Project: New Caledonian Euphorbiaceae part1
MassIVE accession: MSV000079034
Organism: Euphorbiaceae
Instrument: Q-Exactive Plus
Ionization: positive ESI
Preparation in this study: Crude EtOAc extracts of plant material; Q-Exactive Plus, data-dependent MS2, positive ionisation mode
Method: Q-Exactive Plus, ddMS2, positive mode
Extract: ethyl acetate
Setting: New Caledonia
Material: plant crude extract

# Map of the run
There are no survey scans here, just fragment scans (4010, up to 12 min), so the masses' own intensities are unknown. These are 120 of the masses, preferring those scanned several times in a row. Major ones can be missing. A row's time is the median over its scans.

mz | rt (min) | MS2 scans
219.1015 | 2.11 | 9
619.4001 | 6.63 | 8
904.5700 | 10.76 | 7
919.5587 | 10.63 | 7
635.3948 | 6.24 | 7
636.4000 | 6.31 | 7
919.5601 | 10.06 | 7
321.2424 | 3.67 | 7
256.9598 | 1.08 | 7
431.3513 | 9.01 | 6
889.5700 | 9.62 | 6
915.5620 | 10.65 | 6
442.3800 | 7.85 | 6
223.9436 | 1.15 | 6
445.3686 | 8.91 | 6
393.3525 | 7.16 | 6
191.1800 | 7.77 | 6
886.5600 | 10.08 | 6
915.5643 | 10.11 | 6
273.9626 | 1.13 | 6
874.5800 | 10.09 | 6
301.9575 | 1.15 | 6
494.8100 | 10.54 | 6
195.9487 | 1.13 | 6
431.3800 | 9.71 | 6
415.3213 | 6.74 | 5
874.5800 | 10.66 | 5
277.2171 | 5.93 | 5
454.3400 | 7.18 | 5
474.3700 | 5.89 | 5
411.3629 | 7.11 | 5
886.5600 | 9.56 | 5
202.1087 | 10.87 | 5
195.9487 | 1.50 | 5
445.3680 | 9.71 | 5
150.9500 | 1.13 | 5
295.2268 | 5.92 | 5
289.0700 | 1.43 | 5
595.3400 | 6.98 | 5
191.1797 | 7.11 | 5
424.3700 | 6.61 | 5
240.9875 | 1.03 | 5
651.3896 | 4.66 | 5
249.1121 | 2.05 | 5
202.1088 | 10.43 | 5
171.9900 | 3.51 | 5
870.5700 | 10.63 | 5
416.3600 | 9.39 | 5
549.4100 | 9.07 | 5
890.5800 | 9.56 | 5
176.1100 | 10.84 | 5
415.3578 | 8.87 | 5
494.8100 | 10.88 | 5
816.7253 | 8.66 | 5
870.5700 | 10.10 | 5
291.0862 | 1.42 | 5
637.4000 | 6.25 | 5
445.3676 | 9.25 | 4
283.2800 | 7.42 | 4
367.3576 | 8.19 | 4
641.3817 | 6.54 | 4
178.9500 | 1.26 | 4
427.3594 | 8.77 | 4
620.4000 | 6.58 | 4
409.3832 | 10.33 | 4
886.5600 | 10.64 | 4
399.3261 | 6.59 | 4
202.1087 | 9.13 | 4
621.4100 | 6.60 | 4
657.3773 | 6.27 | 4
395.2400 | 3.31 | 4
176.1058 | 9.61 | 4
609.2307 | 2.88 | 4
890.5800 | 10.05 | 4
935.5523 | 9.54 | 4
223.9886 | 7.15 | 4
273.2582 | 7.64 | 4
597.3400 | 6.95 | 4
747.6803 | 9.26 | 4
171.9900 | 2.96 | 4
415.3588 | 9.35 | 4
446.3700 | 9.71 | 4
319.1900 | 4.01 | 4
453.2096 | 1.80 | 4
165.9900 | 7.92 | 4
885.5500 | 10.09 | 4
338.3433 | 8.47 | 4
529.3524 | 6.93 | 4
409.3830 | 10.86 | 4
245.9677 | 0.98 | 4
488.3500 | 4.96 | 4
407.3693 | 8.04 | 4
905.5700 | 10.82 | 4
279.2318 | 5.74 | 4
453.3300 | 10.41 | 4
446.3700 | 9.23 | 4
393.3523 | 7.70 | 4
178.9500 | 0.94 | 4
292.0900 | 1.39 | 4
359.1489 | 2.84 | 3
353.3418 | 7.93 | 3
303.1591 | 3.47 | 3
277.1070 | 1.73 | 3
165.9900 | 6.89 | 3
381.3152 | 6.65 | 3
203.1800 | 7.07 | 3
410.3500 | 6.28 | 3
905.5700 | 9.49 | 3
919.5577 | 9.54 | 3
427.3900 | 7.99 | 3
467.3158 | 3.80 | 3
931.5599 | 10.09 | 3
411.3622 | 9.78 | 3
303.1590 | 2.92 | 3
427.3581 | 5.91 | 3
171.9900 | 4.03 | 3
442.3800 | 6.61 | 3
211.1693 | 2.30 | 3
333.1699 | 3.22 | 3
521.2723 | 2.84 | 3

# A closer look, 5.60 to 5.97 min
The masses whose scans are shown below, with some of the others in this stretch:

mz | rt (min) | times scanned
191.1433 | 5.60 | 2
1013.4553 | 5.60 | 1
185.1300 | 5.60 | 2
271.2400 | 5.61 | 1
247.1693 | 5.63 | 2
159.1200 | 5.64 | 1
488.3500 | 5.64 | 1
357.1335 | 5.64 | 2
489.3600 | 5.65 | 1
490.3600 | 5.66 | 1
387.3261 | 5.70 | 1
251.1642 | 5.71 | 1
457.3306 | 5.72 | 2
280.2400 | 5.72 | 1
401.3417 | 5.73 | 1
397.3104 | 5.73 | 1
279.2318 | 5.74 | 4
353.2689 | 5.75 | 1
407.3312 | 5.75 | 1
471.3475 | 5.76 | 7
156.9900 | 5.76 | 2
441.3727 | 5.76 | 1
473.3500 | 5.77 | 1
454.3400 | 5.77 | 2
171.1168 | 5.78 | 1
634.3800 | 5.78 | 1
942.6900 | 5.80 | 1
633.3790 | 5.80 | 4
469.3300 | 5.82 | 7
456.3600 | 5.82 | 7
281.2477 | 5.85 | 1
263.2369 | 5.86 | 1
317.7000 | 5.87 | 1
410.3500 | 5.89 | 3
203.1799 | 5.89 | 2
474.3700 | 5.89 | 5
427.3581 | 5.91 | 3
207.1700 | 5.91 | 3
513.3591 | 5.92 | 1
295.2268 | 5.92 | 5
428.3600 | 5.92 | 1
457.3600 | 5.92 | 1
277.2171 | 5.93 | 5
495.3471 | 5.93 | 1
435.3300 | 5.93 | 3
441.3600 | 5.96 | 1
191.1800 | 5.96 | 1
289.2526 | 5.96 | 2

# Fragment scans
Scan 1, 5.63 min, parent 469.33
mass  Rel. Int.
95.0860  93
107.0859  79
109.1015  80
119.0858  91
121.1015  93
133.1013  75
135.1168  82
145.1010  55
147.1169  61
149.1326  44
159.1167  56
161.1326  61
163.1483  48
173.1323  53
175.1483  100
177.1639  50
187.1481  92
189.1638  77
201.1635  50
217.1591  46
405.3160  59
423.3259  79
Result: [M+H]+ of C30H44O4; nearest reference CC1(C(=O)O)CCC2(C)CCC3(C)C(=C2C1)CC(=O)C1C2(C)CCC(=O)C(C)(C)C2CCC13C, or a close isomer.
Annotated peaks: 423.3259 C29H43O2+ loss of CH2O2 | 217.1591 C15H21O+ | 189.1638 C14H21+ | 187.1481 C14H19+ | 177.1639 C13H21+ | 175.1483 C13H19+ | 173.1323 C13H17+ | 163.1483 C12H19+ | 161.1326 C12H17+ | 149.1326 C11H17+ | 119.0858 C9H11+ | 109.1015 C8H13+ | 107.0859 C8H11+ | 95.0860 C7H11+

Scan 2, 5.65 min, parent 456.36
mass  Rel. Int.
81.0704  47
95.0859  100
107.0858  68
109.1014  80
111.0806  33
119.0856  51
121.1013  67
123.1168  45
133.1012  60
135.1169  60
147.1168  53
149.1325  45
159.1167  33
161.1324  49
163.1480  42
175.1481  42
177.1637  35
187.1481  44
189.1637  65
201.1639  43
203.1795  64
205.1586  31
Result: Small ions: 163.1480 C12H19+, 161.1324 C12H17+, 149.1325 C11H17+, 119.0856 C9H11+, 111.0806 C7H11O+, 109.1014 C8H13+, 107.0858 C8H11+, 95.0859 C7H11+, 81.0704 C6H9+. No confident formula. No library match.

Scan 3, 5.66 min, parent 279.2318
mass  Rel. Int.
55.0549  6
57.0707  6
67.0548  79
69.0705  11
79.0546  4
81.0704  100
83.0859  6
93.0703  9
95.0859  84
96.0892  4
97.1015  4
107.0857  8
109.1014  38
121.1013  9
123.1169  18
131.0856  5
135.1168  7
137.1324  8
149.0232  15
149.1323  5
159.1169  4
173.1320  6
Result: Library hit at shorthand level: FA 18:2;O | C18H32O3 | [M+H-H2O]+. Class: fatty acid.
Annotated peaks: 149.1323 C11H17+ | 137.1324 C10H17+ | 131.0856 C10H11+ | 109.1014 C8H13+ | 107.0857 C8H11+ | 97.1015 C7H13+ | 95.0859 C7H11+ | 93.0703 C7H9+ | 83.0859 C6H11+ | 81.0704 C6H9+ | 79.0546 C6H7+ | 69.0705 C5H9+ | 67.0548 C5H7+ | 57.0707 C4H9+ | 55.0549 C4H7+

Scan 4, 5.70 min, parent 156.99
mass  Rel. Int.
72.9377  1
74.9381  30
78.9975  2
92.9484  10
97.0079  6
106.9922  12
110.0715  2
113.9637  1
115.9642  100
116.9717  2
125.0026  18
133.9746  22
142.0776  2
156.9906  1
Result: Reads as inorganic or metal-containing ion. This scan alone may not settle the call. (p = 0.56)

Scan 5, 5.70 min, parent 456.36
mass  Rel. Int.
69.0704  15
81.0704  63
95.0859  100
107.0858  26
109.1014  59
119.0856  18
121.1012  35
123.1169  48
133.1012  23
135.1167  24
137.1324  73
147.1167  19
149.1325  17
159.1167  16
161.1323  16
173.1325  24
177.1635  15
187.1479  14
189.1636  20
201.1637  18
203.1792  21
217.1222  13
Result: Small ions: 173.1325 C13H17+, 161.1323 C12H17+, 149.1325 C11H17+, 137.1324 C10H17+, 119.0856 C9H11+, 109.1014 C8H13+, 107.0858 C8H11+, 95.0859 C7H11+, 81.0704 C6H9+, 69.0704 C5H9+. No confident formula. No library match.

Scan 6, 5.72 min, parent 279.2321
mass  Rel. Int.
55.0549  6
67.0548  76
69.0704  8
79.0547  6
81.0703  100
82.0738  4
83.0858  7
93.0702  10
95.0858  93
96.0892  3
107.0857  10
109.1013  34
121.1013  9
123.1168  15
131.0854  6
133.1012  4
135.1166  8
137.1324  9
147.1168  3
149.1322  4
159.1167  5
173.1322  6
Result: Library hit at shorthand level: FA 18:3 | C18H30O2 | [M+H]+. The chain is known only by its carbons and double bonds. Belongs to fatty acid.
Annotated peaks: 149.1322 C11H17+ | 137.1324 C10H17+ | 131.0854 C10H11+ | 109.1013 C8H13+ | 107.0857 C8H11+ | 95.0858 C7H11+ | 93.0702 C7H9+ | 83.0858 C6H11+ | 81.0703 C6H9+ | 79.0547 C6H7+ | 69.0704 C5H9+ | 67.0548 C5H7+ | 55.0549 C4H7+

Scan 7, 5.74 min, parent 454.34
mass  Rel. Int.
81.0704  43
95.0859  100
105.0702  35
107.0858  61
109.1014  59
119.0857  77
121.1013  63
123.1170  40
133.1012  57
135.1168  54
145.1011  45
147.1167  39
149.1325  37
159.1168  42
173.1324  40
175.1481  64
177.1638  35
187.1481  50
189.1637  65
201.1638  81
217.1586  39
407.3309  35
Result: Ion formula C30H45O3+; adduct and structure open. What was isolated is the M+1 isotope of that ion. (p = 0.98)

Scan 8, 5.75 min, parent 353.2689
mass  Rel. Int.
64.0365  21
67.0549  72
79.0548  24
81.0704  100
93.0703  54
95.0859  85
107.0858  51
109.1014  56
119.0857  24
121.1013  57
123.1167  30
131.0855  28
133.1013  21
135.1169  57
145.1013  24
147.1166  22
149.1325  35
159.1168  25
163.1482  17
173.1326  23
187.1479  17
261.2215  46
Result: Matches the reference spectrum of MG 18:3: C21H36O4, ion [M+H]+. Class: monoacylglycerol.
Annotated peaks: 261.2215 C18H29O+ loss of C3H8O3 | 187.1479 C14H19+ | 173.1326 C13H17+ | 163.1482 C12H19+ | 149.1325 C11H17+ | 131.0855 C10H11+ | 119.0857 C9H11+ | 109.1014 C8H13+ | 107.0858 C8H11+ | 95.0859 C7H11+ | 93.0703 C7H9+ | 81.0704 C6H9+ | 79.0548 C6H7+ | 67.0549 C5H7+

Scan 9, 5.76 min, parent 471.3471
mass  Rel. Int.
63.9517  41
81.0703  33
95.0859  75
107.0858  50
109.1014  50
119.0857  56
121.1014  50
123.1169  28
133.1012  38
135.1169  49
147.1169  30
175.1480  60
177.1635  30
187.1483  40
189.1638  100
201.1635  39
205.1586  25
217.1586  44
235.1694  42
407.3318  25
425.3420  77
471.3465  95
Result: [M+H]+ of C30H46O4. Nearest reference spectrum enoxolone, CC1(C(=O)O)CCC2(C)CCC3(C)C(=CC(=O)C4C5(C)CCC(O)C(C)(C)C5CCC43C)C2C1; the fit is partial, so an isomer is as likely. The spectrum does not separate it from CC1(C(=O)O)CCC2(C)CCC3(C)C(=C2C1)CC(=O)C1C2(C)CCC(O)C(C)(C)C2CCC13C.
Annotated peaks: 471.3465 C30H47O4+ precursor | 425.3420 C29H45O2+ loss of CH2O2 | 407.3318 C29H43O+ loss of CH2O2 + H2O | 235.1694 C15H23O2+ | 217.1586 C15H21O+ | 201.1635 C15H21+ | 189.1638 C14H21+ | 187.1483 C14H19+ | 177.1635 C13H21+ | 175.1480 C13H19+ | 119.0857 C9H11+ | 109.1014 C8H13+ | 107.0858 C8H11+ | 95.0859 C7H11+ | 81.0703 C6H9+

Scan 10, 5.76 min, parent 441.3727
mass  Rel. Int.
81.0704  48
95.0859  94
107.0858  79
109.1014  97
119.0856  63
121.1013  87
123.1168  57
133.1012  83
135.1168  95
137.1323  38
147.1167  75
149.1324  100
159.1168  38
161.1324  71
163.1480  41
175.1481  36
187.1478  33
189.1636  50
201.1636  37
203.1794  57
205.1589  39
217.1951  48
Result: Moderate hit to 22-Hydoxy-2-hopen-1-one, CC(C)(O)C1CCC2(C)C1CCC1(C)C2CCC2C3(C)C(=O)C=CC(C)(C)C3CCC21C; C30H48O2 as [M+H]+. The formula is firmer than the structure.
Annotated peaks: 217.1951 C16H25+ | 203.1794 C15H23+ | 201.1636 C15H21+ | 189.1636 C14H21+ | 187.1478 C14H19+ | 175.1481 C13H19+ | 163.1480 C12H19+ | 161.1324 C12H17+ | 149.1324 C11H17+ | 137.1323 C10H17+ | 119.0856 C9H11+ | 109.1014 C8H13+ | 107.0858 C8H11+ | 95.0859 C7H11+ | 81.0704 C6H9+

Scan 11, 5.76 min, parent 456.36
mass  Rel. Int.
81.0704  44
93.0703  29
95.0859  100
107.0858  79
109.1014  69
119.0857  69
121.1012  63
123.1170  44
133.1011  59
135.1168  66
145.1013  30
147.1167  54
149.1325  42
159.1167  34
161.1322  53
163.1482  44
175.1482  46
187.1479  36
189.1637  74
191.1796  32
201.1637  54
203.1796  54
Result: Small ions: 163.1482 C12H19+, 161.1322 C12H17+, 149.1325 C11H17+, 119.0857 C9H11+, 109.1014 C8H13+, 107.0858 C8H11+, 95.0859 C7H11+, 93.0703 C7H9+, 81.0704 C6H9+. No confident formula. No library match.

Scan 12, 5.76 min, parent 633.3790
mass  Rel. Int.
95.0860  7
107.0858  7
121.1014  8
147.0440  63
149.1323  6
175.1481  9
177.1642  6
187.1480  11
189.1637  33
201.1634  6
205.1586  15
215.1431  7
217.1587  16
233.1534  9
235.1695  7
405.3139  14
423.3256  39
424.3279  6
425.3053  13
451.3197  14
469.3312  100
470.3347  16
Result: Small ions: 149.1323 C11H17+, 107.0858 C8H11+, 95.0860 C7H11+. No confident formula. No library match.

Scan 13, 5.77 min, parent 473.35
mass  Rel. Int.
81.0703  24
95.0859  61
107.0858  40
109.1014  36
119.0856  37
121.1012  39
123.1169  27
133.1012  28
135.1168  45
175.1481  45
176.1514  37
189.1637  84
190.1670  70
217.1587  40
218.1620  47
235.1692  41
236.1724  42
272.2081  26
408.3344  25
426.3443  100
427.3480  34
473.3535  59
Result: Small ions: 119.0856 C9H11+, 109.1014 C8H13+, 107.0858 C8H11+, 95.0859 C7H11+, 81.0703 C6H9+. No confident formula. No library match.

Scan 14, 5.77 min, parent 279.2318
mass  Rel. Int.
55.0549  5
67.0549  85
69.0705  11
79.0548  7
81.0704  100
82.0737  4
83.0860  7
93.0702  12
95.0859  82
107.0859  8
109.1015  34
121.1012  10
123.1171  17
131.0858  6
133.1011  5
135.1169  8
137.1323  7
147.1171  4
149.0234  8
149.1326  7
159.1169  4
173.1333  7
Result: Lipid FA 18:2;O (C18H32O3, [M+H-H2O]+), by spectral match.
Annotated peaks: 149.1326 C11H17+ | 137.1323 C10H17+ | 131.0858 C10H11+ | 109.1015 C8H13+ | 107.0859 C8H11+ | 95.0859 C7H11+ | 93.0702 C7H9+ | 83.0860 C6H11+ | 81.0704 C6H9+ | 79.0548 C6H7+ | 69.0705 C5H9+ | 67.0549 C5H7+ | 55.0549 C4H7+

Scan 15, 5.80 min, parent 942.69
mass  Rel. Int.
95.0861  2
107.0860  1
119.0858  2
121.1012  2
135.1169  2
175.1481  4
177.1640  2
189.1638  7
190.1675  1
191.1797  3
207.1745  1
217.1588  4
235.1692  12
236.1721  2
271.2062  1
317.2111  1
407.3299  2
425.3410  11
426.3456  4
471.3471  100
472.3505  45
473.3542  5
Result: Best ion formula, uncertain: C60H93O8+. What was isolated is the M+1 isotope of that ion. (p = 0.65)

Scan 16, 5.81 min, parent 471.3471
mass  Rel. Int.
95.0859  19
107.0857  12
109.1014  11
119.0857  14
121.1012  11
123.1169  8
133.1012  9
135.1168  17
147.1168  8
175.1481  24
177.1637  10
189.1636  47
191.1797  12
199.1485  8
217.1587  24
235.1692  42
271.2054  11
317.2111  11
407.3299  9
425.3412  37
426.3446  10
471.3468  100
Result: Neutral formula C30H46O4 ([M+H]+); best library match enoxolone, SMILES CC1(C(=O)O)CCC2(C)CCC3(C)C(=CC(=O)C4C5(C)CCC(O)C(C)(C)C5CCC43C)C2C1. Ambiguous: CC1(C(=O)O)CCC2(C)CCC3(C)C(=C2C1)CC(=O)C1C2(C)CCC(O)C(C)(C)C2CCC13C fits too.
Annotated peaks: 471.3468 C30H47O4+ precursor | 425.3412 C29H45O2+ loss of CH2O2 | 407.3299 C29H43O+ loss of CH2O2 + H2O | 317.2111 C20H29O3+ | 271.2054 C19H27O+ | 235.1692 C15H23O2+ | 217.1587 C15H21O+ | 199.1485 C15H19+ | 191.1797 C14H23+ | 189.1636 C14H21+ | 177.1637 C13H21+ | 175.1481 C13H19+ | 119.0857 C9H11+ | 109.1014 C8H13+ | 107.0857 C8H11+ | 95.0859 C7H11+

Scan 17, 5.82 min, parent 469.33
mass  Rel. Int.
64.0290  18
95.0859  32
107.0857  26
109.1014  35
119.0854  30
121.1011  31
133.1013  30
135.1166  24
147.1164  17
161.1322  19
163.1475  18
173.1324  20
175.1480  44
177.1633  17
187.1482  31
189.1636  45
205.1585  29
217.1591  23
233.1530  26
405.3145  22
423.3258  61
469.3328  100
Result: C30H44O4, [M+H]+: OC(=O)C1(C)CCC2(C)CCC3(C)C(=C2C1)CC(=O)C1C2(C)CCC(=O)C(C)(C)C2CCC13C or an isomer (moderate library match).
Annotated peaks: 469.3328 C30H45O4+ precursor | 423.3258 C29H43O2+ loss of CH2O2 | 217.1591 C15H21O+ | 189.1636 C14H21+ | 187.1482 C14H19+ | 177.1633 C13H21+ | 175.1480 C13H19+ | 173.1324 C13H17+ | 163.1475 C12H19+ | 161.1322 C12H17+ | 119.0854 C9H11+ | 109.1014 C8H13+ | 107.0857 C8H11+ | 95.0859 C7H11+

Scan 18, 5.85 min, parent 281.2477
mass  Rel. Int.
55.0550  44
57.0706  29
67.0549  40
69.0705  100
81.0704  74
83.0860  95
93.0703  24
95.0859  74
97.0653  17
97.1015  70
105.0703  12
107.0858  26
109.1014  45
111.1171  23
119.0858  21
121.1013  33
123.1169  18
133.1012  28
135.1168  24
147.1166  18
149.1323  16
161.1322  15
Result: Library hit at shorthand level: FA 18:2 | C18H32O2 | [M+H]+.
Annotated peaks: 149.1323 C11H17+ | 119.0858 C9H11+ | 111.1171 C8H15+ | 109.1014 C8H13+ | 107.0858 C8H11+ | 105.0703 C8H9+ | 97.1015 C7H13+ | 97.0653 C6H9O+ | 95.0859 C7H11+ | 93.0703 C7H9+ | 83.0860 C6H11+ | 81.0704 C6H9+ | 69.0705 C5H9+ | 67.0549 C5H7+ | 57.0706 C4H9+ | 55.0550 C4H7+

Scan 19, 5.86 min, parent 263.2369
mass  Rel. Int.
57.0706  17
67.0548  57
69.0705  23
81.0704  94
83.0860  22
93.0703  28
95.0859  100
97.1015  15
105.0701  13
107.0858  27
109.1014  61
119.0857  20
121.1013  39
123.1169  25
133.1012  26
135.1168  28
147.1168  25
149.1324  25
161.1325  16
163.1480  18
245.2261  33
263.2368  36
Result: Elutes with scan 18, and the two masses fit one molecule, C18H32O2, as [M+H]+ there and [M+H-H2O]+ here. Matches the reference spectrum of FA 18:2: C18H32O2, ion [M+H-H2O]+. The chain is known only by its carbons and double bonds.
Annotated peaks: 263.2368 C18H31O+ precursor | 161.1325 C12H17+ | 149.1324 C11H17+ | 119.0857 C9H11+ | 109.1014 C8H13+ | 107.0858 C8H11+ | 105.0701 C8H9+ | 97.1015 C7H13+ | 95.0859 C7H11+ | 93.0703 C7H9+ | 83.0860 C6H11+ | 81.0704 C6H9+ | 69.0705 C5H9+ | 67.0548 C5H7+ | 57.0706 C4H9+

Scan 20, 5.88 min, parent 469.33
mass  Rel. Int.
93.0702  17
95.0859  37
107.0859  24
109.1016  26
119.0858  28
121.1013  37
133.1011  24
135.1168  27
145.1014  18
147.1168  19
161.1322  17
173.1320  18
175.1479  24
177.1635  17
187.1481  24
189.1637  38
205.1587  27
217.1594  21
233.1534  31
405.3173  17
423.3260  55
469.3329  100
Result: [M+H]+ of C30H44O4; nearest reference C1CC2C(C)(C)C(=O)CCC2(C)C2C(=O)CC3=C4CC(C)(C(=O)O)CCC4(C)CCC3(C)C12C, or a close isomer.
Annotated peaks: 469.3329 C30H45O4+ precursor | 423.3260 C29H43O2+ loss of CH2O2 | 217.1594 C15H21O+ | 189.1637 C14H21+ | 187.1481 C14H19+ | 177.1635 C13H21+ | 175.1479 C13H19+ | 173.1320 C13H17+ | 161.1322 C12H17+ | 119.0858 C9H11+ | 109.1016 C8H13+ | 107.0859 C8H11+ | 95.0859 C7H11+ | 93.0702 C7H9+

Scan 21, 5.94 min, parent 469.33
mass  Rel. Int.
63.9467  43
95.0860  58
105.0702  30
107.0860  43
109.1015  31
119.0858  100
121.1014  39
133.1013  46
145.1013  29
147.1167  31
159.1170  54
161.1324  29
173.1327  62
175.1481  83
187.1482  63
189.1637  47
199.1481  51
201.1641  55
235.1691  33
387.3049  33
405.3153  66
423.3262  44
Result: Level 3: C30H44O4 | [M+H]+ | CC1(C(=O)O)CCC2(C)CCC3(C)C(=C2C1)CC(=O)C1C2(C)CCC(=O)C(C)(C)C2CCC13C or isomer.
Annotated peaks: 423.3262 C29H43O2+ loss of CH2O2 | 199.1481 C15H19+ | 189.1637 C14H21+ | 187.1482 C14H19+ | 175.1481 C13H19+ | 173.1327 C13H17+ | 161.1324 C12H17+ | 119.0858 C9H11+ | 109.1015 C8H13+ | 107.0860 C8H11+ | 105.0702 C8H9+ | 95.0860 C7H11+

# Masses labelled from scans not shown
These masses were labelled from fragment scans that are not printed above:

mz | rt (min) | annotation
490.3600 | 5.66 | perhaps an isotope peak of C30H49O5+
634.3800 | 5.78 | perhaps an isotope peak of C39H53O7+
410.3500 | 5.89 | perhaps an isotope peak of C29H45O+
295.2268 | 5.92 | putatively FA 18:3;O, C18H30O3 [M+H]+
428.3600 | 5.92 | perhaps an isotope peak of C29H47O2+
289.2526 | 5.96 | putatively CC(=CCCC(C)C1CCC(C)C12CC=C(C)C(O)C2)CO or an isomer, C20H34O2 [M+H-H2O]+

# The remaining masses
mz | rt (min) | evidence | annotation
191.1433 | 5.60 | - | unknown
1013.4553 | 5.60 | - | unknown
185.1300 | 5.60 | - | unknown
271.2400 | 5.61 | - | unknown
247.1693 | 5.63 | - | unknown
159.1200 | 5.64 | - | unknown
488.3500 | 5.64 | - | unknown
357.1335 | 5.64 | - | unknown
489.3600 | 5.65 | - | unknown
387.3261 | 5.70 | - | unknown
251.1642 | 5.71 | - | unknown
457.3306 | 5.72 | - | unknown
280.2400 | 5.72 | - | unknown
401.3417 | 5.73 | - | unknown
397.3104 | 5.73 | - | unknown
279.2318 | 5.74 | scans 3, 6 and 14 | putatively FA 18:2;O, C18H32O3 [M+H-H2O]+
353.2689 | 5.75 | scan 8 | putatively MG 18:3, C21H36O4 [M+H]+
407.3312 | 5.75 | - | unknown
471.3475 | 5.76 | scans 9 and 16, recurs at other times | putatively enoxolone or an isomer, C30H46O4 [M+H]+ (perhaps background, or a peak's tail)
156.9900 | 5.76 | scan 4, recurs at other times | probably an inorganic or metal-containing ion (perhaps background, or a peak's tail)
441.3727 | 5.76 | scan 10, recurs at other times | tentatively 22-Hydoxy-2-hopen-1-one or an isomer, C30H48O2 [M+H]+ (perhaps background, or a peak's tail)
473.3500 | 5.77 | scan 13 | unknown
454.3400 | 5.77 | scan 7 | perhaps an isotope peak of C30H45O3+
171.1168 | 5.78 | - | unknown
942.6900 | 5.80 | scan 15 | perhaps an isotope peak of C60H93O8+
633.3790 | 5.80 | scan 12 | unknown
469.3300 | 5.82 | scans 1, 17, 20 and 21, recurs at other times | tentatively CC1(C(=O)O)CCC2(C)CCC3(C)C(=C2C1)CC(=O)C1C2(C)CCC(=O)C(C)(C)C2CCC13C or an isomer, C30H44O4 [M+H]+ (perhaps background, or a peak's tail)
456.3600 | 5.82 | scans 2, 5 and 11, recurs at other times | unknown (perhaps background, or a peak's tail)
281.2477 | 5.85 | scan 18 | putatively FA 18:2, C18H32O2 [M+H]+
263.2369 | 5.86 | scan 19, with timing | probably [M+H-H2O]+ of the molecule that gives 281.2477 (putatively FA 18:2)
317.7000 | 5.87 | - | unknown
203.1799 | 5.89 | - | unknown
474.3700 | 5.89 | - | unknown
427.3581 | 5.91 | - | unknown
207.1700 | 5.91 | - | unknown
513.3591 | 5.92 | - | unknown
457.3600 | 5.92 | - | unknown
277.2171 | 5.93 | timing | probably [M+H-H2O]+ of the molecule that gives 295.2268 (putatively FA 18:3;O)
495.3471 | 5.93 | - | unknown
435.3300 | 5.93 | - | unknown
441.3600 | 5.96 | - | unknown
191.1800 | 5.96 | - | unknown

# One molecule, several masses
- At 5.85 min, 2 masses probably come from one molecule, putatively FA 18:2 (C18H32O2): 281.2477 [M+H]+ and 263.2369 [M+H-H2O]+.
- At 5.92 min, 2 masses probably come from one molecule, putatively FA 18:3;O (C18H30O3): 295.2268 [M+H]+ and 277.2171 [M+H-H2O]+.